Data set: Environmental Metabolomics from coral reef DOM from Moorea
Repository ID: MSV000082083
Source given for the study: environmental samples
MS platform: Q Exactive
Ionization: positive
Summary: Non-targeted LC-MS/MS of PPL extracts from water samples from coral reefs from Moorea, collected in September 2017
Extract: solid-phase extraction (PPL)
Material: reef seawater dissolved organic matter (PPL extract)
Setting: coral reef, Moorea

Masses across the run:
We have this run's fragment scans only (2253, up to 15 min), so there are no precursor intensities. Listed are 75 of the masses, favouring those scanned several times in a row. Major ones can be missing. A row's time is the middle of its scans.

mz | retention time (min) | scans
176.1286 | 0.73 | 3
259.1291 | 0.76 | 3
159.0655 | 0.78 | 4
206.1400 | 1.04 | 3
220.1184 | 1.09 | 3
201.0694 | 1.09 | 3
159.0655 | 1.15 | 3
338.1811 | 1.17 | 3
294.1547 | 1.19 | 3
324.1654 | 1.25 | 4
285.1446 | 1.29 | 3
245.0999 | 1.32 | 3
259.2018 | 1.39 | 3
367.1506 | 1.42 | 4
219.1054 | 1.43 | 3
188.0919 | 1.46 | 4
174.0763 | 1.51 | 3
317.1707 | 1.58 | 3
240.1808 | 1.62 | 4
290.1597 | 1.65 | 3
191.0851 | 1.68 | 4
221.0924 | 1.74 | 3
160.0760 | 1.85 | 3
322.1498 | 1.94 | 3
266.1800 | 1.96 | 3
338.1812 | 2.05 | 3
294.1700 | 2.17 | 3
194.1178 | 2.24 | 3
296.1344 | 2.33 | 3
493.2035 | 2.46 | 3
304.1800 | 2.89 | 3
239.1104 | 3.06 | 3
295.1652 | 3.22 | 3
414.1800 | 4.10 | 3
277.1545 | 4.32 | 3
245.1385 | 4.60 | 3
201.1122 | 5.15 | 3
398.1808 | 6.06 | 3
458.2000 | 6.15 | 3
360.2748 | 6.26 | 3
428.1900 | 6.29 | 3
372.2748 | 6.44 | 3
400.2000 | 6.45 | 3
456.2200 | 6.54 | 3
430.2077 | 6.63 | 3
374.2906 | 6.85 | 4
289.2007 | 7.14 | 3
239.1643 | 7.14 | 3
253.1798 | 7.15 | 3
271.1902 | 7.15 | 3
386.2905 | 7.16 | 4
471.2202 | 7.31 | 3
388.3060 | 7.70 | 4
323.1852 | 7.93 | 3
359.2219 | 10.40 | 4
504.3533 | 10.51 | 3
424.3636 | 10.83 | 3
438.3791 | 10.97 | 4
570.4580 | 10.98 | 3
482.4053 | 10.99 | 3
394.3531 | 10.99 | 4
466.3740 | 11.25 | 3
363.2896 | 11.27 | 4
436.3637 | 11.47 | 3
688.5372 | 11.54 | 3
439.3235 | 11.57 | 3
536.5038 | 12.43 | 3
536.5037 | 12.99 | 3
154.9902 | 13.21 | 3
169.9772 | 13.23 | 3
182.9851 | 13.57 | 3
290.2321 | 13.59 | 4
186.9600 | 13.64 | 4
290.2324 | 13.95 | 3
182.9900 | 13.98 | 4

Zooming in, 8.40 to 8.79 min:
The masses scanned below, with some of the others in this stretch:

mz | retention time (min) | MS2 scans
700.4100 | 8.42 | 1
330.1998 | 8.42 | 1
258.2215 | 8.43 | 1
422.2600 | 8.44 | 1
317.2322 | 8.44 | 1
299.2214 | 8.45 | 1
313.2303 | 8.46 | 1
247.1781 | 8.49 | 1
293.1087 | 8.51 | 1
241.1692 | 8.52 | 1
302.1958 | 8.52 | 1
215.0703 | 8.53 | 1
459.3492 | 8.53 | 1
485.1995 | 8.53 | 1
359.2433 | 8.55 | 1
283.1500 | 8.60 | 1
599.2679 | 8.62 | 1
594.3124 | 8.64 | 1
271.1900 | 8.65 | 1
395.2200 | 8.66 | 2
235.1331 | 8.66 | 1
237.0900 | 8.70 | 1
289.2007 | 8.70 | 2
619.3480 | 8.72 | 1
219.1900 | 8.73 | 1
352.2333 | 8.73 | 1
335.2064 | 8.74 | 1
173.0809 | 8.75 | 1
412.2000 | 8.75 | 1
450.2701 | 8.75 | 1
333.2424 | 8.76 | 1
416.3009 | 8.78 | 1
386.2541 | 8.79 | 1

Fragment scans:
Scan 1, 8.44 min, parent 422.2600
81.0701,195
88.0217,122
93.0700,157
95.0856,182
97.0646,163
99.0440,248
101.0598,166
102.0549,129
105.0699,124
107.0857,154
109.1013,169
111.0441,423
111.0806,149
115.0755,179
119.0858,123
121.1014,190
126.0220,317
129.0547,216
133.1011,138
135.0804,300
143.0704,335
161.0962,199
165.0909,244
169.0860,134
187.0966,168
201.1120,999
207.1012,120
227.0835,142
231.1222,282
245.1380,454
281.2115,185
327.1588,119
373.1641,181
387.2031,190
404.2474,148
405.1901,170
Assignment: By mass alone: 143.0704 C7H11O3+, 135.0804 C9H11O+, 129.0547 C6H9O3+, 111.0441 C6H7O2+, 99.0440 C5H7O2+. No formula scored well. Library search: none.

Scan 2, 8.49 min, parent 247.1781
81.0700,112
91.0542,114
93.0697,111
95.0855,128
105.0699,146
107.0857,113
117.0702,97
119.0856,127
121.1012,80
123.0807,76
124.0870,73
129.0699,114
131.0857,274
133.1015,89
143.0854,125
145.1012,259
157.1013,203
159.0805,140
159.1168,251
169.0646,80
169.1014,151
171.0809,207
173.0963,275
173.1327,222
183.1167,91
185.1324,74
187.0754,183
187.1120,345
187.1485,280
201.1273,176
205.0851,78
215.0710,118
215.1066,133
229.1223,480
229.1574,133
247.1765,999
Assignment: By mass alone: 121.1012 C9H13+, 107.0857 C8H11+, 95.0855 C7H11+, 93.0697 C7H9+, 81.0700 C6H9+. No formula scored well. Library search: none.

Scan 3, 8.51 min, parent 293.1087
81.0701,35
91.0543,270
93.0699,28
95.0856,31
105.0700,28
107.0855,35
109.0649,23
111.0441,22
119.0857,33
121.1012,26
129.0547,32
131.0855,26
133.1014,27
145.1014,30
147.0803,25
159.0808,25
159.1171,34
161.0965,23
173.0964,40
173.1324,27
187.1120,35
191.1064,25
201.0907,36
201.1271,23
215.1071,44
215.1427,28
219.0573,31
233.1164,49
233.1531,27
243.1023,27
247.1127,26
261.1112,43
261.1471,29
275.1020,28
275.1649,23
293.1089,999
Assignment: Ion formula probably C19H18OP+. This scan alone may not settle the call.

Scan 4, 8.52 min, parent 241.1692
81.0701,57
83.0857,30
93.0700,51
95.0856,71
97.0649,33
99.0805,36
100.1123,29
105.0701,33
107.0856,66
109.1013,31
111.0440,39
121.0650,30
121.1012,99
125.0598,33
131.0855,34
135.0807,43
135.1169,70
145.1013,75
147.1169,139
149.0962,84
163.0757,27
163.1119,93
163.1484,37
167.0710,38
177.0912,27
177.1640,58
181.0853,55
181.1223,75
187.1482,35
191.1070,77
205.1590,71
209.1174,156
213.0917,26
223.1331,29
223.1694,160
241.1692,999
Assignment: By mass alone: 147.1169 C11H15+, 145.1013 C11H13+, 135.1169 C10H15+, 121.1012 C9H13+, 95.0856 C7H11+. No formula scored well. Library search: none.

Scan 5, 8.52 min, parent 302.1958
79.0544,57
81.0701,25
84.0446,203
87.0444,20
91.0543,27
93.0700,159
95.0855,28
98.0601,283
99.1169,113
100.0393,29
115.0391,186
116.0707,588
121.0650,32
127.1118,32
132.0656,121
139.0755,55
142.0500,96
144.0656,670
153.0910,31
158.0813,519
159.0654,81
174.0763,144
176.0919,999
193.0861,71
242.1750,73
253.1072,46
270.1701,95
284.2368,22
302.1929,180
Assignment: Losses from the precursor: C8H13NO5 to 99.1169. Fragment formulas: 176.0919 C7H14NO4+, 158.0813 C7H12NO3+, 144.0656 C6H10NO3+, 116.0707 C5H10NO2+. [M+H]+ of C15H27NO5; probably Glu-C10:0, CCCCCCCCCC(=O)NC(CCC(=O)O)C(=O)O or a near isomer. Class: Carboxylic acids and derivatives.

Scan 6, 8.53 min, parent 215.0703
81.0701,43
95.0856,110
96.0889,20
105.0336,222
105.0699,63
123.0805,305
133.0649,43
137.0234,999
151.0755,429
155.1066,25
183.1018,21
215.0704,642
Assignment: Assigned ions: 137.0234 C7H5O3+, 133.0649 C9H9O+, 105.0336 C7H5O+. Composition C13H11O3+; not identified further.

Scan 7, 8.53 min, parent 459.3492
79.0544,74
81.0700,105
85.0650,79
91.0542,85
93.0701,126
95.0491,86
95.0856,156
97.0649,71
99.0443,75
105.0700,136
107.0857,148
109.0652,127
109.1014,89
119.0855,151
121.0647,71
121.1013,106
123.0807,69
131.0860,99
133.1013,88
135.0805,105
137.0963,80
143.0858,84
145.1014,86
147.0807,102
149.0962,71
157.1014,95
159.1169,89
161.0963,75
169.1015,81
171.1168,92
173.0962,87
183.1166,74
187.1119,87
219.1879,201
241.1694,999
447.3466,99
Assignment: By mass alone: 119.0855 C9H11+, 109.0652 C7H9O+, 107.0857 C8H11+, 105.0700 C8H9+, 95.0856 C7H11+. No formula scored well. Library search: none.

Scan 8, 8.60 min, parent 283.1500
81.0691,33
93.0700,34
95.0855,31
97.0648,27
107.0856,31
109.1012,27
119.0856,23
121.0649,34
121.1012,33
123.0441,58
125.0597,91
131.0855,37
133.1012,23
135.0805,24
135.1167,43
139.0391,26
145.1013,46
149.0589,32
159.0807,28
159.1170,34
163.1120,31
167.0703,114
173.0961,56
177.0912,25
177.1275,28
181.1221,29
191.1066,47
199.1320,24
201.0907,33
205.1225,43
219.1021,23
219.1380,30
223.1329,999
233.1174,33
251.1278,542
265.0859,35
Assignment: No formula scored well. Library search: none.

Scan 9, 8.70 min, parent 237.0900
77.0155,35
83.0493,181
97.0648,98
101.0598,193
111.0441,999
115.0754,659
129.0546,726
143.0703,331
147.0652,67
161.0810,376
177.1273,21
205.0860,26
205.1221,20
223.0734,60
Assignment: Fragment formulas: 161.0810 C7H13O4+, 143.0703 C7H11O3+, 129.0546 C6H9O3+, 115.0754 C6H11O2+, 111.0441 C6H7O2+, 101.0598 C5H9O2+. Ion formula probably C10H18ClO4+.

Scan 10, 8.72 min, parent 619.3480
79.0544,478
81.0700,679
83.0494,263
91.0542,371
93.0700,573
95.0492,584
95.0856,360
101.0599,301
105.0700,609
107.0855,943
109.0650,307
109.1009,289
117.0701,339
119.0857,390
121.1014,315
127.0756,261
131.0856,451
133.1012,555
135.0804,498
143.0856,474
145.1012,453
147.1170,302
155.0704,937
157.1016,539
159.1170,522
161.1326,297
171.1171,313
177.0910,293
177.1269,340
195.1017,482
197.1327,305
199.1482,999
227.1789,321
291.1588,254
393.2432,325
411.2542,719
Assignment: Fragment formulas: 199.1482 C15H19+, 155.0704 C8H11O3+, 107.0855 C8H11+. Composition C34H51O10+; not identified further.

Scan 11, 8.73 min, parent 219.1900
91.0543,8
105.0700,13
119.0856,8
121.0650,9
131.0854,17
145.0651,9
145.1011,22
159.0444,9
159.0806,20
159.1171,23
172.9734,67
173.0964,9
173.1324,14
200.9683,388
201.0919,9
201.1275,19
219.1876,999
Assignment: No formula scored well. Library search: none.

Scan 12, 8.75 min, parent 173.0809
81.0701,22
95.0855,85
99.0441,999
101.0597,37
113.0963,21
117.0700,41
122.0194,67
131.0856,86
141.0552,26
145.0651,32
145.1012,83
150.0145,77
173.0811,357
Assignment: Fragment formulas: 99.0441 C5H7O2+, 95.0855 C7H11+. Ion formula probably C8H13O4+.

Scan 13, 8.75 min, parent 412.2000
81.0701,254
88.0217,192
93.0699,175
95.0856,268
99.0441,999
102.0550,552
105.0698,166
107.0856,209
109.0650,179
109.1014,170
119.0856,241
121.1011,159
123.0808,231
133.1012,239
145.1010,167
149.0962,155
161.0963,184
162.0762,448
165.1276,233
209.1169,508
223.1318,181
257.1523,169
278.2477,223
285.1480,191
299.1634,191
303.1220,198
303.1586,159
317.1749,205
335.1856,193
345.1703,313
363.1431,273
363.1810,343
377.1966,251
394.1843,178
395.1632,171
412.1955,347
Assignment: By mass alone: 162.0762 C6H12NO4+, 102.0550 C4H8NO2+, 99.0441 C5H7O2+, 95.0856 C7H11+, 81.0701 C6H9+. No formula scored well. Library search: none.

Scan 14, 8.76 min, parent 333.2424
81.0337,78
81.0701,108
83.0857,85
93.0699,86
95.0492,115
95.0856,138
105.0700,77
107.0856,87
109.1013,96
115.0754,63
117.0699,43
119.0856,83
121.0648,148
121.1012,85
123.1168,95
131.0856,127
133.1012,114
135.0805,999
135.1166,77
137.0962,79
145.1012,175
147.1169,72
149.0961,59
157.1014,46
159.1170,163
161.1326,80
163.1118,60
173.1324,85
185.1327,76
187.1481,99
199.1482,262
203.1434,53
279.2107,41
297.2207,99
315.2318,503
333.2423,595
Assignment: Assigned product ions: 315.2318 C21H31O2+, 199.1482 C15H19+, 159.1170 C12H15+, 145.1012 C11H13+, 135.0805 C9H11O+, 121.0648 C8H9O+. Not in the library, but it fragments like 5-(1,2,4a,5-tetramethyl-7-oxo-3,4,8,8a-tetrahydro-2H-naphthalen-1-yl)-3-methylpentanoic acid (CC1=CC(=O)CC2C1(C)CCC(C)C2(C)CCC(C)CC(=O)O) offset by +12.0000 = +C. Ion C21H33O3+, neutral C21H32O3. Treat the relationship as a lead only.

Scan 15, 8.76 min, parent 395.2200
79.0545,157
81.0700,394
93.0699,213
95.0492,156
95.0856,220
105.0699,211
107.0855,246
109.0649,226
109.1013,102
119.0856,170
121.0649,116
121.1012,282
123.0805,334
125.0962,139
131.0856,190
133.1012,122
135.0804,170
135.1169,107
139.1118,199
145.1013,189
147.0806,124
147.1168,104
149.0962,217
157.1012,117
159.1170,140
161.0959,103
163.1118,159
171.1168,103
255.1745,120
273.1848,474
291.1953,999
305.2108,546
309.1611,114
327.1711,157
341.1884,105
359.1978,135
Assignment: Losses from the precursor: 2 H2O to 359.1978, 3 H2O to 341.1884. By mass alone: 123.0805 C8H11O+, 121.1012 C9H13+, 109.0649 C7H9O+, 107.0855 C8H11+, 81.0700 C6H9+. No formula scored well. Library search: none.

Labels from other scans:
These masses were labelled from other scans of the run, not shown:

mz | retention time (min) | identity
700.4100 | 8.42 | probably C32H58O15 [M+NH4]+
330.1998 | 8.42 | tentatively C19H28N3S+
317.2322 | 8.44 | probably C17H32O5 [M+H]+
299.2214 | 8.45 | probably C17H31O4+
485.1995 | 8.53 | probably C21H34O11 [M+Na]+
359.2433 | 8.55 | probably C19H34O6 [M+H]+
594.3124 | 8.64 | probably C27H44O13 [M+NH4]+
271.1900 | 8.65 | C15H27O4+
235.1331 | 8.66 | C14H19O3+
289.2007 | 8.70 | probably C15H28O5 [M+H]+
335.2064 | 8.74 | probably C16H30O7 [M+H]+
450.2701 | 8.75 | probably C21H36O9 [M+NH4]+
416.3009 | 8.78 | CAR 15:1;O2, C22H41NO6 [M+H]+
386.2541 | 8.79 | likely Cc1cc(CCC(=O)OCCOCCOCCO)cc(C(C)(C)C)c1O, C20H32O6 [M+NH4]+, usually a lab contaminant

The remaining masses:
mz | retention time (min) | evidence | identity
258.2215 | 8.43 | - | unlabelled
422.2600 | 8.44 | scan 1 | unlabelled
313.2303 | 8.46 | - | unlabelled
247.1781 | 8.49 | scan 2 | unlabelled
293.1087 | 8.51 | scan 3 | tentatively C19H18OP+
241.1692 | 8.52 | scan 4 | unlabelled
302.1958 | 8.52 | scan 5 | likely Glu-C10:0 or an isomer, C15H27NO5 [M+H]+
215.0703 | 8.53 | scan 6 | C13H11O3+
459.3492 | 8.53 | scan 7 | unlabelled
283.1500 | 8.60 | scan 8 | unlabelled
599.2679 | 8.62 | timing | probably [M+Na]+ of the molecule that gives 594.3124 (C27H44O13)
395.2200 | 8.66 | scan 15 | unlabelled
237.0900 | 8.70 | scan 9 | tentatively C10H18ClO4+
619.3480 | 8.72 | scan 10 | C34H51O10+
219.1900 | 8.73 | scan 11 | unlabelled
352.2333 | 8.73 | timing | probably [M+NH4]+ of the molecule that gives 335.2064 (C16H30O7)
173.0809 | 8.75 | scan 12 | tentatively C8H13O4+
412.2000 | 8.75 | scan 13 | unlabelled
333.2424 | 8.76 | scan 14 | C21H33O3+

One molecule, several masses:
- At 8.64 min, 2 masses probably come from one molecule, C27H44O13: 594.3124 [M+NH4]+ and 599.2679 [M+Na]+.
- At 8.74 min, 2 masses probably come from one molecule, C16H30O7: 335.2064 [M+H]+ and 352.2333 [M+NH4]+.